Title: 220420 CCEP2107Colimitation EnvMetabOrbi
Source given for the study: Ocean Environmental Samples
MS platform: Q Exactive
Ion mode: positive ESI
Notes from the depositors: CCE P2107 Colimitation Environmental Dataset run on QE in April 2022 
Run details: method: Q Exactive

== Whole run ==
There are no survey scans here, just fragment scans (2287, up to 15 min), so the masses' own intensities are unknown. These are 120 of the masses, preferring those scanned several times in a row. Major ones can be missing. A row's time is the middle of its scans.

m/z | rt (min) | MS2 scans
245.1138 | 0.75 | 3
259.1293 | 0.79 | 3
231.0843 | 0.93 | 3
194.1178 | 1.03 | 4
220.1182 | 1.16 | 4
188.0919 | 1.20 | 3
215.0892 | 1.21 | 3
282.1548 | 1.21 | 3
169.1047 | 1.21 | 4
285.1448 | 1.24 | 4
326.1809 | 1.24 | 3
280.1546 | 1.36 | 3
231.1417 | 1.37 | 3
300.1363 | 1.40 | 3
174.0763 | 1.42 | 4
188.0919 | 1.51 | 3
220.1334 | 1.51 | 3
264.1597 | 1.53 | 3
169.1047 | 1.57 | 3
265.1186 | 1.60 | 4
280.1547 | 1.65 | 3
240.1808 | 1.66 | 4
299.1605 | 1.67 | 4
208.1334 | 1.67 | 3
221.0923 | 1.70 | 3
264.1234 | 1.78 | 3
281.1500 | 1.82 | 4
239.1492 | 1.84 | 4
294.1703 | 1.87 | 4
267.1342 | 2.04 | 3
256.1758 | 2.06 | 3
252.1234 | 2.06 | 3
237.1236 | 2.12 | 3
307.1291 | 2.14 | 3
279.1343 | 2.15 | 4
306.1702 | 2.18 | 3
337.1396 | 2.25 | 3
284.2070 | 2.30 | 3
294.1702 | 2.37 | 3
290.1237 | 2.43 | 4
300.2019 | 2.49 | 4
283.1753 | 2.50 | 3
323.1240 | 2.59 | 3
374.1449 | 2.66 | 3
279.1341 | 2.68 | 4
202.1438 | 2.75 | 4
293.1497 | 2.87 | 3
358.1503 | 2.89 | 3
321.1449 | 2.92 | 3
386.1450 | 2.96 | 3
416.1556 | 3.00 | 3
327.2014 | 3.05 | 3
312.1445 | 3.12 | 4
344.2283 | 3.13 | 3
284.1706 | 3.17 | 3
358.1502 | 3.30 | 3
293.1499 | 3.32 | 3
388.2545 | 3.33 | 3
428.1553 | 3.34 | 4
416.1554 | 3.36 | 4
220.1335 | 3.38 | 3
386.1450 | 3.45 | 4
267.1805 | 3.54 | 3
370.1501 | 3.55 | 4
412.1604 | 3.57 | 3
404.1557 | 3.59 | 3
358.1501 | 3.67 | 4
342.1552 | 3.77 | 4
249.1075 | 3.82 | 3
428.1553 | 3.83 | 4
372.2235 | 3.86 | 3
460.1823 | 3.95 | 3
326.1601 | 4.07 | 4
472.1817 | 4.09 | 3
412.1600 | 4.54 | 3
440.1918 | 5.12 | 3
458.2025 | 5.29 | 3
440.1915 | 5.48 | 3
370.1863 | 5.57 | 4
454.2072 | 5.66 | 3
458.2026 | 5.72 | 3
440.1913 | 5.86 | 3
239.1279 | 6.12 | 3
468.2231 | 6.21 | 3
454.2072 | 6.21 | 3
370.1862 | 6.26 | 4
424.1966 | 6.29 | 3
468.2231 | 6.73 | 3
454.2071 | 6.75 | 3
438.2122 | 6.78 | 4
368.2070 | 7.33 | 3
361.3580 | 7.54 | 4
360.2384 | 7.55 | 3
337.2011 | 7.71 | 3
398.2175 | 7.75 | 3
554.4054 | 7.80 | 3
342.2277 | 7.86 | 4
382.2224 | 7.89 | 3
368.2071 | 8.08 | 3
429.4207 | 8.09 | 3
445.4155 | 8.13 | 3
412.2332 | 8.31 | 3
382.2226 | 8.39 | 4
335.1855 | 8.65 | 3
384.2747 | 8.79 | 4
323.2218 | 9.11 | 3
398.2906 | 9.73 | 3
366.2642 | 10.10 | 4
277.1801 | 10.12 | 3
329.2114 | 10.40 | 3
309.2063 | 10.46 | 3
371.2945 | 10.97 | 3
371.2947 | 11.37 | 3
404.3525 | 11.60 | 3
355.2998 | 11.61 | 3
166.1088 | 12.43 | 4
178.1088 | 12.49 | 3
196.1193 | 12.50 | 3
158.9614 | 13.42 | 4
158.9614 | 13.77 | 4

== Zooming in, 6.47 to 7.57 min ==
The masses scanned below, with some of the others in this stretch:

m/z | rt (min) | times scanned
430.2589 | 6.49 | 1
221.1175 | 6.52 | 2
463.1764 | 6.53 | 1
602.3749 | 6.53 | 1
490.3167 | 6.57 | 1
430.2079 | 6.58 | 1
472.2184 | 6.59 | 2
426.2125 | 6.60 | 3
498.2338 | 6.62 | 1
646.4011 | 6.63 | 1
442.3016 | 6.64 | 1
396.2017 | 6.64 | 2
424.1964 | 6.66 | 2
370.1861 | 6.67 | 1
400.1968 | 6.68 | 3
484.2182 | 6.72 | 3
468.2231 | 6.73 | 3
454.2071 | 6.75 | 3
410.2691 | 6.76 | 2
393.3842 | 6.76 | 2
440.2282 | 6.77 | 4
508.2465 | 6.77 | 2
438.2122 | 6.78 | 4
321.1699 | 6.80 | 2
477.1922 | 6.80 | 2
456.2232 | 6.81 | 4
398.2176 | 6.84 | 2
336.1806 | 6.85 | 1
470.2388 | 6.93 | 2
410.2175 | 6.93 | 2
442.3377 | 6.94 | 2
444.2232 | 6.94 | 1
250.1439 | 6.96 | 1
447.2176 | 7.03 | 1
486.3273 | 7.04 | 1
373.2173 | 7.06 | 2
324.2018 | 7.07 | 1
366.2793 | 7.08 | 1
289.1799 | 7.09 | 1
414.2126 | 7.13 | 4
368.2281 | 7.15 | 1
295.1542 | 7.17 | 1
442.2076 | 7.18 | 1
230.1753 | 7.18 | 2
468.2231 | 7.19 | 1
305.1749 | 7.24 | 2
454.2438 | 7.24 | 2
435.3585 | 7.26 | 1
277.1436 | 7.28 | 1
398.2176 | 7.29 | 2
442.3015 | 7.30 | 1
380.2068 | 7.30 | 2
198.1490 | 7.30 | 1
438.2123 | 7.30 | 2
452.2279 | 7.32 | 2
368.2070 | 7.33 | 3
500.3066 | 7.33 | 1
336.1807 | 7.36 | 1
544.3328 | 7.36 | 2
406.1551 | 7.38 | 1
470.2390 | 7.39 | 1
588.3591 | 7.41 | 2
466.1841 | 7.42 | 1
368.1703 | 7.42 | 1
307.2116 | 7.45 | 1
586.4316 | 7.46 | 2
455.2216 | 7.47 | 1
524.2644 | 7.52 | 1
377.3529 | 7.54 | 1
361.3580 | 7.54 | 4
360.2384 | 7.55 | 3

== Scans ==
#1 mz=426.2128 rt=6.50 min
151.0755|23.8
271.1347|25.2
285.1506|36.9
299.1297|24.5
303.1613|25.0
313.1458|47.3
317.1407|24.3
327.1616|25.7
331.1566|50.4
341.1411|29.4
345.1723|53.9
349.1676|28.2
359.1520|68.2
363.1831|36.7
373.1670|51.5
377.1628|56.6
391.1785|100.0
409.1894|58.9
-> Composition C21H32NO8+; not identified further. A better scan would help confirm this.

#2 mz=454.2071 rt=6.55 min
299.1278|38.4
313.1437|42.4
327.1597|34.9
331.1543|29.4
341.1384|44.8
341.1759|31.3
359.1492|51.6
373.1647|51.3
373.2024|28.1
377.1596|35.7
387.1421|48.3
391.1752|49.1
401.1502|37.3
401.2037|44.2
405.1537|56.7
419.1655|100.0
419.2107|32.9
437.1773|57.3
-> Composition C22H32NO9+; not identified further.
Annotated peaks: 405.1537 C21H25O8+; 401.2037 C19H31NO8+•; 391.1752 C21H27O7+ (loss of CH5NO2); 377.1596 C20H25O7+ (loss of C2H7NO2); 373.1647 C21H25O6+; 359.1492 C20H23O6+; 341.1759 C21H25O4+; 341.1384 C20H21O5+; 331.1543 C19H23O5+ (loss of C3H9NO4); 327.1597 C20H23O4+; 313.1437 C19H21O4+

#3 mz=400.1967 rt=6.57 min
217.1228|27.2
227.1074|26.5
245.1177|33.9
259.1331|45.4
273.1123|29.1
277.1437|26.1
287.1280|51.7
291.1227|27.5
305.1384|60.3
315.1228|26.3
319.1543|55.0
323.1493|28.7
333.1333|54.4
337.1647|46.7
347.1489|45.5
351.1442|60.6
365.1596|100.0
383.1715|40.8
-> Ion C19H30NO8+, likely [M+NH4]+ of C19H26O8; structure open.
Annotated peaks: 383.1715 C19H27O8+ (loss of NH3); 365.1596 C19H25O7+ (loss of H2O + NH3); 351.1442 C18H23O7+; 347.1489 C19H23O6+ (loss of 2 H2O + NH3); 337.1647 C18H25O6+ (loss of CH5NO2); 333.1333 C18H21O6+; 323.1493 C17H23O6+ (loss of C2H7NO2); 319.1543 C18H23O5+; 315.1228 C18H19O5+; 305.1384 C17H21O5+; 291.1227 C16H19O5+; 287.1280 C17H19O4+; 277.1437 C16H21O4+ (loss of C3H9NO4); 273.1123 C16H17O4+; 259.1331 C16H19O3+; 217.1228 C14H17O2+ (loss of C5H13NO6)

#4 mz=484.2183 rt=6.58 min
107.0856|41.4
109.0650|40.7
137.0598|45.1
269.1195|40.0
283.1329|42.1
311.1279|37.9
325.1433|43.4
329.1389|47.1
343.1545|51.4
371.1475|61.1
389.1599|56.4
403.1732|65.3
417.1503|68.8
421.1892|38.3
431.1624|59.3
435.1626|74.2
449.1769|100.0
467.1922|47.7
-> Ion C23H34NO10+, likely [M+NH4]+ of C23H30O10; structure open.
Annotated peaks: 467.1922 C23H31O10+ (loss of NH3); 389.1599 C21H25O7+; 343.1545 C20H23O5+; 325.1433 C20H21O4+; 137.0598 C8H9O2+; 109.0650 C7H9O+; 107.0856 C8H11+

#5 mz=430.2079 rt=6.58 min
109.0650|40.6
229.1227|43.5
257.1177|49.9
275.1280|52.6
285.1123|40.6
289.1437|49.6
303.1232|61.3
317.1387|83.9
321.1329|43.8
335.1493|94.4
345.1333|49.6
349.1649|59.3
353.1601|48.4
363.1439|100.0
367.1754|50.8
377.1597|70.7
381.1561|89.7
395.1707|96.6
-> Ion C20H32NO9+, likely [M+NH4]+ of C20H28O9; structure open.
Annotated peaks: 395.1707 C20H27O8+ (loss of H2O + NH3); 377.1597 C20H25O7+ (loss of 2 H2O + NH3); 367.1754 C19H27O7+ (loss of CH5NO2); 363.1439 C19H23O7+; 353.1601 C18H25O7+ (loss of C2H7NO2); 349.1649 C19H25O6+; 345.1333 C19H21O6+; 335.1493 C18H23O6+; 321.1329 C17H21O6+; 317.1387 C18H21O5+; 303.1232 C17H19O5+; 289.1437 C17H21O4+; 285.1123 C17H17O4+; 229.1227 C15H17O2+; 109.0650 C7H9O+

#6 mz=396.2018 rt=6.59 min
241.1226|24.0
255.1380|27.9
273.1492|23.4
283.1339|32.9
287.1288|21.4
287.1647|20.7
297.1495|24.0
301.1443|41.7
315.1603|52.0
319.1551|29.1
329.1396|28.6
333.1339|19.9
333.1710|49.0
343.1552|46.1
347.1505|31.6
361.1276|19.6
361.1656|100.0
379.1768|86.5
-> Ion C20H30NO7+, likely [M+NH4]+ of C20H26O7; structure open.
Annotated peaks: 361.1656 C20H25O6+ (loss of H2O + NH3); 343.1552 C20H23O5+ (loss of 2 H2O + NH3); 333.1710 C19H25O5+ (loss of CH5NO2); 333.1339 C18H21O6+; 329.1396 C19H21O5+; 319.1551 C18H23O5+ (loss of C2H7NO2); 315.1603 C19H23O4+; 301.1443 C18H21O4+; 297.1495 C19H21O3+; 287.1647 C18H23O3+ (loss of C2H7NO4); 287.1288 C17H19O4+; 283.1339 C18H19O3+; 273.1492 C17H21O3+ (loss of C3H9NO4); 255.1380 C17H19O2+

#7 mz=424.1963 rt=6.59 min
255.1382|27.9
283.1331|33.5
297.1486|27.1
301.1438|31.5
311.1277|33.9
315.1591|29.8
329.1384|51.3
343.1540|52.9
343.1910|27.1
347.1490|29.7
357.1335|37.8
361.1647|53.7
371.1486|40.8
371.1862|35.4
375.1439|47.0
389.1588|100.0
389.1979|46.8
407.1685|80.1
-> Ion C21H30NO8+, likely [M+NH4]+ of C21H26O8; structure open.
Annotated peaks: 389.1588 C21H25O7+ (loss of H2O + NH3); 375.1439 C20H23O7+; 371.1486 C21H23O6+ (loss of 2 H2O + NH3); 361.1647 C20H25O6+ (loss of CH5NO2); 357.1335 C20H21O6+; 347.1490 C19H23O6+ (loss of C2H7NO2); 343.1540 C20H23O5+; 329.1384 C19H21O5+; 315.1591 C19H23O4+ (loss of C2H7NO4); 311.1277 C19H19O4+; 301.1438 C18H21O4+ (loss of C3H9NO4); 297.1486 C19H21O3+; 283.1331 C18H19O3+; 255.1382 C17H19O2+ (loss of C4H11NO6)

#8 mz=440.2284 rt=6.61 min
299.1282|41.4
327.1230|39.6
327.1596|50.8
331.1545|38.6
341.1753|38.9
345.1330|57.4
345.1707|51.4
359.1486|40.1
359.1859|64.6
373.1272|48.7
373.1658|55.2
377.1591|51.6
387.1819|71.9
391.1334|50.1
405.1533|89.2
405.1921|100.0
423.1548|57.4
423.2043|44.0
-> Ion C22H34NO8+, likely [M+NH4]+ of C22H30O8; structure open.
Annotated peaks: 405.1921 C22H29O7+ (loss of H2O + NH3); 377.1591 C20H25O7+; 373.1658 C21H25O6+; 359.1859 C21H27O5+; 359.1486 C20H23O6+; 345.1707 C20H25O5+; 345.1330 C19H21O6+; 341.1753 C21H25O4+; 331.1545 C19H23O5+; 327.1596 C20H23O4+; 327.1230 C19H19O5+

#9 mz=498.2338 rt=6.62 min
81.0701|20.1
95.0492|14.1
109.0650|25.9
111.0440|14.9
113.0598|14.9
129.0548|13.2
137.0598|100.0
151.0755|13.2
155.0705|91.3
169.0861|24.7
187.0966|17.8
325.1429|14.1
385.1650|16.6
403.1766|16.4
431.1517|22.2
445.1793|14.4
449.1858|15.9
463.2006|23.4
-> Ion C24H36NO10+, likely [M+NH4]+ of C24H32O10; structure open.
Annotated peaks: 403.1766 C22H27O7+; 385.1650 C22H25O6+; 187.0966 C9H15O4+; 169.0861 C9H13O3+; 155.0705 C8H11O3+; 151.0755 C9H11O2+; 137.0598 C8H9O2+; 129.0548 C6H9O3+; 113.0598 C6H9O2+; 111.0440 C6H7O2+; 109.0650 C7H9O+; 95.0492 C6H7O+; 81.0701 C6H9+

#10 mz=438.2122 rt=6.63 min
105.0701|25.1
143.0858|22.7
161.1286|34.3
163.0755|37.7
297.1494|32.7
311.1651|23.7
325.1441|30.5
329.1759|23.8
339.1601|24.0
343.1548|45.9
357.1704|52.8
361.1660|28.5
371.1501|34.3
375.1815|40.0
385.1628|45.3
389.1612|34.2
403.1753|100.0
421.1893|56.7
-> Composition C22H32NO8+; not identified further.
Annotated peaks: 403.1753 C22H27O7+ (loss of H2O + NH3); 375.1815 C21H27O6+ (loss of CH5NO2); 371.1501 C21H23O6+; 361.1660 C20H25O6+ (loss of C2H7NO2); 357.1704 C21H25O5+; 343.1548 C20H23O5+; 339.1601 C21H23O4+; 329.1759 C20H25O4+ (loss of C2H7NO4); 325.1441 C20H21O4+; 311.1651 C20H23O3+; 297.1494 C19H21O3+; 163.0755 C10H11O2+; 143.0858 C11H11+; 105.0701 C8H9+

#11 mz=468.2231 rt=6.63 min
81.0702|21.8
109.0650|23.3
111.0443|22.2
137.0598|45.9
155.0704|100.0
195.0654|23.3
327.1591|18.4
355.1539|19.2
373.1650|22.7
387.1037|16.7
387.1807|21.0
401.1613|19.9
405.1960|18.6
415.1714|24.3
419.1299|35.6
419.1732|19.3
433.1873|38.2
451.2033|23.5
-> Ion C23H34NO9+, likely [M+NH4]+ of C23H30O9; structure open.
Annotated peaks: 433.1873 C23H29O8+ (loss of H2O + NH3); 387.1807 C22H27O6+; 373.1650 C21H25O6+; 355.1539 C21H23O5+; 327.1591 C20H23O4+; 195.0654 C10H11O4+; 155.0704 C8H11O3+; 137.0598 C8H9O2+; 111.0443 C6H7O2+; 109.0650 C7H9O+; 81.0702 C6H9+

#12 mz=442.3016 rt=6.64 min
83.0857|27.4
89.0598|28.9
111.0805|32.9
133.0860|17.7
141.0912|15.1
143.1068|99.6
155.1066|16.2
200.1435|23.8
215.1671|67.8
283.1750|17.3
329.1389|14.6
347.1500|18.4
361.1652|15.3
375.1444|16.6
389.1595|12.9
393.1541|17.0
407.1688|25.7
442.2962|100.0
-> Formula candidates: C20H44NO9+, score 0.30. Fragments with one fitting formula: 155.1066 C9H15O2+, 143.1068 C8H15O2+, 141.0912 C8H13O2+, 133.0860 C6H13O3+, 111.0805 C7H11O+, 89.0598 C4H9O2+, 83.0857 C6H11+.

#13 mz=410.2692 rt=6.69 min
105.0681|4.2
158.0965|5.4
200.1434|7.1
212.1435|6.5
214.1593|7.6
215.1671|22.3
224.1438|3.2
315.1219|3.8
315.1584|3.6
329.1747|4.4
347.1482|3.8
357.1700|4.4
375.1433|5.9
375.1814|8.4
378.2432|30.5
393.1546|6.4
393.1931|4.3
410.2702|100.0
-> Tentatively COC(=O)C=C1CCC2C3CC=C4C=C(N5CCCC5)CCC4(C)C3C(=O)CC12C or a related isomer (C26H35NO3, [M+H]+).
Candidates for C26H35NO3 [M+H]+, with the chance of each: COC(=O)C=C1CCC2C3CC=C4C=C(N5CCCC5)CCC4(C)C3C(=O)CC12C 0.16; something else 0.84
Annotated peaks: 410.2702 C26H36NO3+ (precursor); 378.2432 C25H32NO2+ (loss of CH4O); 224.1438 C16H18N+ (loss of C10H18O3); 215.1671 C15H21N+•; 214.1593 C15H20N+ (loss of C11H16O3); 212.1435 C15H18N+ (loss of C11H18O3); 200.1434 C14H18N+; 158.0965 C11H12N+

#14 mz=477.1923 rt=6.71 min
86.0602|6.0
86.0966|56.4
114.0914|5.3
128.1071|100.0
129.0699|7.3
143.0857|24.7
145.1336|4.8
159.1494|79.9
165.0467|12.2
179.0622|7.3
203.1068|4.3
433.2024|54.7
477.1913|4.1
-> Formula candidates: C22H35Cl2N2O5+, score 0.16. Precursor loses CO2 to 433.2024. Fragments with one fitting formula: 159.1494 C8H19N2O+, 143.0857 C11H11+, 129.0699 C10H9+, 128.1071 C7H14NO+, 114.0914 C6H12NO+, 86.0966 C5H12N+, 86.0602 C4H8NO+.

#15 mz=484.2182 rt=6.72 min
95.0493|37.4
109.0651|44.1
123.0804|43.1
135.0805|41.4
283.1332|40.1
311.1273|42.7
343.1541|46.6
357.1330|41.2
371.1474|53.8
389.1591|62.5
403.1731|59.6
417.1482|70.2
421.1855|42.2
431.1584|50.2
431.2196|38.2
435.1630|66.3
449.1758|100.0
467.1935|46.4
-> Ion formula probably C23H34NO10+.
Annotated peaks: 421.1855 C22H29O8+ (loss of CH5NO2); 389.1591 C21H25O7+; 357.1330 C20H21O6+; 343.1541 C20H23O5+; 135.0805 C9H11O+; 123.0804 C8H11O+; 109.0651 C7H9O+; 95.0493 C6H7O+

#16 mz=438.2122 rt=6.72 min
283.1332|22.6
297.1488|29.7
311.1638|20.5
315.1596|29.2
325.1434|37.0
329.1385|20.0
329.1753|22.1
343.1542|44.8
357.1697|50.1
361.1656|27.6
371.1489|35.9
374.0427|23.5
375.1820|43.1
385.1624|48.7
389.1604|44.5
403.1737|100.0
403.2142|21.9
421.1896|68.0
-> Ion C22H32NO8+, likely [M+NH4]+ of C22H28O8; structure open.
Annotated peaks: 389.1604 C21H25O7+; 371.1489 C21H23O6+; 361.1656 C20H25O6+ (loss of C2H7NO2); 357.1697 C21H25O5+; 343.1542 C20H23O5+; 329.1753 C20H25O4+ (loss of C2H7NO4); 329.1385 C19H21O5+; 325.1434 C20H21O4+; 315.1596 C19H23O4+ (loss of C3H9NO4); 311.1638 C20H23O3+; 297.1488 C19H21O3+

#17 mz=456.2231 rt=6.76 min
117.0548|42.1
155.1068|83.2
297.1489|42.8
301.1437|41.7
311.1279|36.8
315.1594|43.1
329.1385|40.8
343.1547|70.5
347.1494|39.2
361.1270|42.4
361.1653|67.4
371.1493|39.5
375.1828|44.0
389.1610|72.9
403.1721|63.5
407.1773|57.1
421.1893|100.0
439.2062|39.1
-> Ion C22H34NO9+, likely [M+NH4]+ of C22H30O9; structure open.
Annotated peaks: 389.1610 C21H25O7+; 371.1493 C21H23O6+; 361.1653 C20H25O6+; 347.1494 C19H23O6+; 343.1547 C20H23O5+; 329.1385 C19H21O5+; 315.1594 C19H23O4+; 311.1279 C19H19O4+; 297.1489 C19H21O3+; 155.1068 C9H15O2+; 117.0548 C5H9O3+

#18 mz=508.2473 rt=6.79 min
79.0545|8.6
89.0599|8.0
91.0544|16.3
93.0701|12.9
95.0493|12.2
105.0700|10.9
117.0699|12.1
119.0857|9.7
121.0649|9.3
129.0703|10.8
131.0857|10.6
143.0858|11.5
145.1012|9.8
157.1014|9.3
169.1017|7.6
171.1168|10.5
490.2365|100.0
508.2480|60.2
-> Formula candidates: C25H38N3O6S+, score 0.16. Precursor loses H2O to 490.2365. Fragments with one fitting formula: 171.1168 C13H15+, 169.1017 C13H13+, 157.1014 C12H13+, 145.1012 C11H13+, 143.0858 C11H11+, 131.0857 C10H11+, 129.0703 C10H9+, 121.0649 C8H9O+, 119.0857 C9H11+, 117.0699 C9H9+, 105.0700 C8H9+, 95.0493 C6H7O+, 93.0701 C7H9+, 91.0544 C7H7+, 89.0599 C4H9O2+, 79.0545 C6H7+.

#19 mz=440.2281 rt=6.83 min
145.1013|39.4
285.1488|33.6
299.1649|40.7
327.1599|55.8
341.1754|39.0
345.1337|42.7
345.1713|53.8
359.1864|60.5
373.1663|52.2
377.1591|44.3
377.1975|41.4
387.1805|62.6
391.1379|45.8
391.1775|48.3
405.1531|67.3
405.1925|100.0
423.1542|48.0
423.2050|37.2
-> Ion C22H34NO8+, likely [M+NH4]+ of C22H30O8; structure open.
Annotated peaks: 387.1805 C22H27O6+ (loss of 2 H2O + NH3); 377.1591 C20H25O7+; 359.1864 C21H27O5+; 345.1337 C19H21O6+; 341.1754 C21H25O4+; 327.1599 C20H23O4+; 299.1649 C19H23O3+; 145.1013 C11H13+

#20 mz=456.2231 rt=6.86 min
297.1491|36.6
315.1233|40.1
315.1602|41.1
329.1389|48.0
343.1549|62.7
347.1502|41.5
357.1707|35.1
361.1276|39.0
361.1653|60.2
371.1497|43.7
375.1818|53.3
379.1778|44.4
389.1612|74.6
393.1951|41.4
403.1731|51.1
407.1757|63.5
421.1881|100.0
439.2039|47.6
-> Ion C22H34NO9+, likely [M+NH4]+ of C22H30O9; structure open.
Annotated peaks: 371.1497 C21H23O6+; 361.1653 C20H25O6+; 361.1276 C19H21O7+; 357.1707 C21H25O5+; 347.1502 C19H23O6+; 343.1549 C20H23O5+; 329.1389 C19H21O5+; 315.1602 C19H23O4+; 297.1491 C19H21O3+

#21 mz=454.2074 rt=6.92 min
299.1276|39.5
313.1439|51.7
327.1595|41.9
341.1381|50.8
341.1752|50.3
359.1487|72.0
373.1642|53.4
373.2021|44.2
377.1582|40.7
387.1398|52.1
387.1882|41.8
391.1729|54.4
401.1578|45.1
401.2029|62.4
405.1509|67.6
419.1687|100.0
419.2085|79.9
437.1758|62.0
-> Composition C22H32NO9+; not identified further.

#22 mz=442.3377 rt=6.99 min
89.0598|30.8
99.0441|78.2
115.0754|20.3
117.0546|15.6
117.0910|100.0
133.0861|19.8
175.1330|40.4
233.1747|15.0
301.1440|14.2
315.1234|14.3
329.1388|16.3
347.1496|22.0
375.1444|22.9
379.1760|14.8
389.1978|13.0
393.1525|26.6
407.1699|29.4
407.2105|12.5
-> Ion C21H48NO8+, likely [M+NH4]+ of C21H44O8; structure open. A better scan would help confirm this.
Annotated peaks: 233.1747 C12H25O4+; 175.1330 C9H19O3+; 133.0861 C6H13O3+; 117.0910 C6H13O2+; 117.0546 C5H9O3+; 115.0754 C6H11O2+; 99.0441 C5H7O2+; 89.0598 C4H9O2+

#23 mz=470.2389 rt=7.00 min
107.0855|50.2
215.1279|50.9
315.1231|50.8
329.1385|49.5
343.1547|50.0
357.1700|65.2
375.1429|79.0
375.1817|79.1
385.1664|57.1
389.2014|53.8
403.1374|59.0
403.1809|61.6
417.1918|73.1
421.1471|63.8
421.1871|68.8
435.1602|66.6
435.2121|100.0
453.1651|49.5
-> Ion C23H36NO9+, likely [M+NH4]+ of C23H32O9; structure open.

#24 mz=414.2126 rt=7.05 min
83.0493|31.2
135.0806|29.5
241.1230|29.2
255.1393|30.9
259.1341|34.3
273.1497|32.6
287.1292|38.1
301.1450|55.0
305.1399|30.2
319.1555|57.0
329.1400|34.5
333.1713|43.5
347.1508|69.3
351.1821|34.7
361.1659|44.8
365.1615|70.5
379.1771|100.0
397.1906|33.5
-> Fragments with one fitting formula: 135.0806 C9H11O+, 83.0493 C5H7O+.

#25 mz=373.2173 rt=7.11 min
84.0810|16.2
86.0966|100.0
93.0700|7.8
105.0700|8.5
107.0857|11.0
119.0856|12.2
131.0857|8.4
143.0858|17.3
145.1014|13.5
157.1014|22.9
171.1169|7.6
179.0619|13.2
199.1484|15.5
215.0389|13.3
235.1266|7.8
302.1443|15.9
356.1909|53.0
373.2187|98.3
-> Precursor loses NH3 to 356.1909. Fragments with one fitting formula: 171.1169 C13H15+, 157.1014 C12H13+, 145.1014 C11H13+, 143.0858 C11H11+, 131.0857 C10H11+, 119.0856 C9H11+, 107.0857 C8H11+, 105.0700 C8H9+, 93.0700 C7H9+, 86.0966 C5H12N+, 84.0810 C5H10N+.

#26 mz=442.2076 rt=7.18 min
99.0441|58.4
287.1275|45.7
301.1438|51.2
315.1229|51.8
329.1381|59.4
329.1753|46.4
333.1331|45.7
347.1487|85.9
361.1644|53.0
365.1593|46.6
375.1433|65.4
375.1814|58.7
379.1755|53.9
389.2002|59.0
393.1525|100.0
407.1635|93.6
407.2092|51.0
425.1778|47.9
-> Ion C21H32NO9+, likely [M+NH4]+ of C21H28O9; structure open.
Annotated peaks: 379.1755 C20H27O7+ (loss of CH5NO2); 375.1433 C20H23O7+; 365.1593 C19H25O7+ (loss of C2H7NO2); 361.1644 C20H25O6+; 347.1487 C19H23O6+; 333.1331 C18H21O6+; 329.1753 C20H25O4+; 329.1381 C19H21O5+; 315.1229 C18H19O5+; 301.1438 C18H21O4+; 99.0441 C5H7O2+

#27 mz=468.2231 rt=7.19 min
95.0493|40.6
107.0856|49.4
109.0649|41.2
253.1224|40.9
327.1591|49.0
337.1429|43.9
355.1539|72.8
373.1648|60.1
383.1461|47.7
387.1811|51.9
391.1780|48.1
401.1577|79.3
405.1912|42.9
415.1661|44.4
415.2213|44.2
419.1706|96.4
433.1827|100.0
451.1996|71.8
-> Composition C23H34NO9+; not identified further.
Annotated peaks: 419.1706 C22H27O8+; 415.2213 C20H33NO8+•; 405.1912 C22H29O7+ (loss of CH5NO2); 387.1811 C22H27O6+; 373.1648 C21H25O6+; 355.1539 C21H23O5+; 337.1429 C21H21O4+; 327.1591 C20H23O4+; 253.1224 C17H17O2+; 109.0649 C7H9O+; 107.0856 C8H11+; 95.0493 C6H7O+

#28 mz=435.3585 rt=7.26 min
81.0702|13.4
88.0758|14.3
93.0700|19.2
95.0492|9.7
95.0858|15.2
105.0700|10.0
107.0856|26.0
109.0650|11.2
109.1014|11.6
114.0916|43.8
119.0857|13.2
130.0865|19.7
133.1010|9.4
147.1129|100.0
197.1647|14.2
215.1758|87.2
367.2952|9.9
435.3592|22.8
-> Ion formula probably C26H47N2O3+.
Annotated peaks: 435.3592 C26H47N2O3+ (precursor); 367.2952 C21H39N2O3+ (loss of C5H8); 215.1758 C11H23N2O2+; 197.1647 C11H21N2O+; 147.1129 C6H15N2O2+; 133.1010 C10H13+; 130.0865 C6H12NO2+; 119.0857 C9H11+; 114.0916 C6H12NO+; 109.1014 C8H13+; 109.0650 C7H9O+; 107.0856 C8H11+; 105.0700 C8H9+; 95.0858 C7H11+; 95.0492 C6H7O+; 93.0700 C7H9+; 88.0758 C4H10NO+; 81.0702 C6H9+

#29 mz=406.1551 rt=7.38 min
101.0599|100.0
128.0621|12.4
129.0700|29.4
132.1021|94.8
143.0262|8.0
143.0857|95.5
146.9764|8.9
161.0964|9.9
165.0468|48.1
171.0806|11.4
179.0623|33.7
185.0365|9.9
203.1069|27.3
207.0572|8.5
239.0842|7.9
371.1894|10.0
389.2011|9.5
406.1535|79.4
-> Fragments with one fitting formula: 143.0857 C11H11+, 132.1021 C6H14NO2+, 129.0700 C10H9+, 101.0599 C5H9O2+.

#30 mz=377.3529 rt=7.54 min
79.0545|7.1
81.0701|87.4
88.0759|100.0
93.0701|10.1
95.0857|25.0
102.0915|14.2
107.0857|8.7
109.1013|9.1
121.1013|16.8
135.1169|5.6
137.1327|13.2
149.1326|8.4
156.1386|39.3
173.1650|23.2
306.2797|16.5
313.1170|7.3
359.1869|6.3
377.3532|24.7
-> Formula candidates: C24H45N2O+, score 0.63. The first would be C24H44N2O as [M+H]+. If C24H45N2O+: assigned product ions: 306.2797 C20H36NO+, 173.1650 C9H21N2O+, 156.1386 C9H18NO+, 149.1326 C11H17+, 137.1327 C10H17+, 135.1169 C10H15+, 121.1013 C9H13+, 109.1013 C8H13+, 107.0857 C8H11+, 102.0915 C5H12NO+, 95.0857 C7H11+, 93.0701 C7H9+, 88.0759 C4H10NO+, 81.0701 C6H9+, 79.0545 C6H7+.

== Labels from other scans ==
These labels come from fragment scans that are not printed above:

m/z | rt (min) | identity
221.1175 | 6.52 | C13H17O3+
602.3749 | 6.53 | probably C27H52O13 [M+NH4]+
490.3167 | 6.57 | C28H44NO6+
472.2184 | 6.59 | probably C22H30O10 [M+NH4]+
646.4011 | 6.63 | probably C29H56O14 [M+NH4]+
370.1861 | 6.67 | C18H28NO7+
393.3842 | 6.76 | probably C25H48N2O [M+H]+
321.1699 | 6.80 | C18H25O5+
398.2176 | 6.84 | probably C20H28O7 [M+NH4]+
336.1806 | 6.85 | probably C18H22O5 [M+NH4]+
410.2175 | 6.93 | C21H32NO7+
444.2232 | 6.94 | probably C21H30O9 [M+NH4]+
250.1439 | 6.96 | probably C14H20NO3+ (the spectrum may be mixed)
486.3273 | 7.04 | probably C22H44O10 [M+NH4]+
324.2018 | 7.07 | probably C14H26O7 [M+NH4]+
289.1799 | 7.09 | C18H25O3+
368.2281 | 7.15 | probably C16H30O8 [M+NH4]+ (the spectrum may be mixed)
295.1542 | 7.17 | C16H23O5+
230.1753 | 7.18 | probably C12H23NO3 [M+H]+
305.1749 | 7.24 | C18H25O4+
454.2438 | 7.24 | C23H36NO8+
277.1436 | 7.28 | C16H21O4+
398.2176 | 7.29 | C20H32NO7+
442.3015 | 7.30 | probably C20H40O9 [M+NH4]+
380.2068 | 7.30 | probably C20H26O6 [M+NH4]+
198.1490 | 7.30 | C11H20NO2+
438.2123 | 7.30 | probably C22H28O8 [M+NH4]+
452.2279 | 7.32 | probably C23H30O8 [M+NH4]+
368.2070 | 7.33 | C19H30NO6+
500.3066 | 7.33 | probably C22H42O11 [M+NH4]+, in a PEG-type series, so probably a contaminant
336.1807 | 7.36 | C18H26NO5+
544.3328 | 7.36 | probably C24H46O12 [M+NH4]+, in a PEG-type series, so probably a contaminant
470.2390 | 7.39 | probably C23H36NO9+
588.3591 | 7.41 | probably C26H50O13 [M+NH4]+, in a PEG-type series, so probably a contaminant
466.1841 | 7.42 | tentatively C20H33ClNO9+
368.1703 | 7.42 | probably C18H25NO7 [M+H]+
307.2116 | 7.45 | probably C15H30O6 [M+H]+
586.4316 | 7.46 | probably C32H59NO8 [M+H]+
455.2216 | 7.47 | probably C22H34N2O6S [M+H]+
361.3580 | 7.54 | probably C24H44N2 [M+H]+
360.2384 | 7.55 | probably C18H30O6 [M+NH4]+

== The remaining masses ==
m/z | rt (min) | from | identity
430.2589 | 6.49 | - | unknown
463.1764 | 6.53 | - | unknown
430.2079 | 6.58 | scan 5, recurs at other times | probably C20H28O9 [M+NH4]+ (perhaps background, or a peak's tail)
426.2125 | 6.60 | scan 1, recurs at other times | probably C21H32NO8+ (perhaps background, or a peak's tail)
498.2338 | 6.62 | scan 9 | probably C24H32O10 [M+NH4]+
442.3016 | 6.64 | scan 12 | unknown
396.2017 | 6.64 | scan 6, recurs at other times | probably C20H26O7 [M+NH4]+ (perhaps background, or a peak's tail)
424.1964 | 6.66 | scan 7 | probably C21H26O8 [M+NH4]+
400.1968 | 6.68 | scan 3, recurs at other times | probably C19H26O8 [M+NH4]+ (perhaps background, or a peak's tail)
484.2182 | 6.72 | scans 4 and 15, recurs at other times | probably C23H30O10 [M+NH4]+ (perhaps background, or a peak's tail)
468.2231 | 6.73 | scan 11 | probably C23H30O9 [M+NH4]+
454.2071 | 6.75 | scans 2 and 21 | C22H32NO9+
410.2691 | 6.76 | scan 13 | tentatively COC(=O)C=C1CCC2C3CC=C4C=C(N5CCCC5)CCC4(C)C3C(=O)CC12C or an isomer, C26H35NO3 [M+H]+
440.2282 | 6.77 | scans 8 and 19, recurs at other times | probably C22H30O8 [M+NH4]+ (perhaps background, or a peak's tail)
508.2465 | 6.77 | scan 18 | unknown
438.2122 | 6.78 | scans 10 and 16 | probably C22H28O8 [M+NH4]+
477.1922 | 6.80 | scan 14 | unknown
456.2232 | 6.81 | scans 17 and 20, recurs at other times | probably C22H30O9 [M+NH4]+ (perhaps background, or a peak's tail)
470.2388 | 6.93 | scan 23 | probably C23H32O9 [M+NH4]+
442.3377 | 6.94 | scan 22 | probably C21H44O8 [M+NH4]+
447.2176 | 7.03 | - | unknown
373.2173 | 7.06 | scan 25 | unknown
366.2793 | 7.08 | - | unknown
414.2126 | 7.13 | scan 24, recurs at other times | unknown (perhaps background, or a peak's tail)
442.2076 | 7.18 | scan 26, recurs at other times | probably C21H28O9 [M+NH4]+ (perhaps background, or a peak's tail)
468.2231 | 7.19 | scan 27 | C23H34NO9+
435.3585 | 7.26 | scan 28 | tentatively C26H47N2O3+
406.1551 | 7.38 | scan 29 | unknown
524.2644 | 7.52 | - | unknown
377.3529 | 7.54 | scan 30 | unknown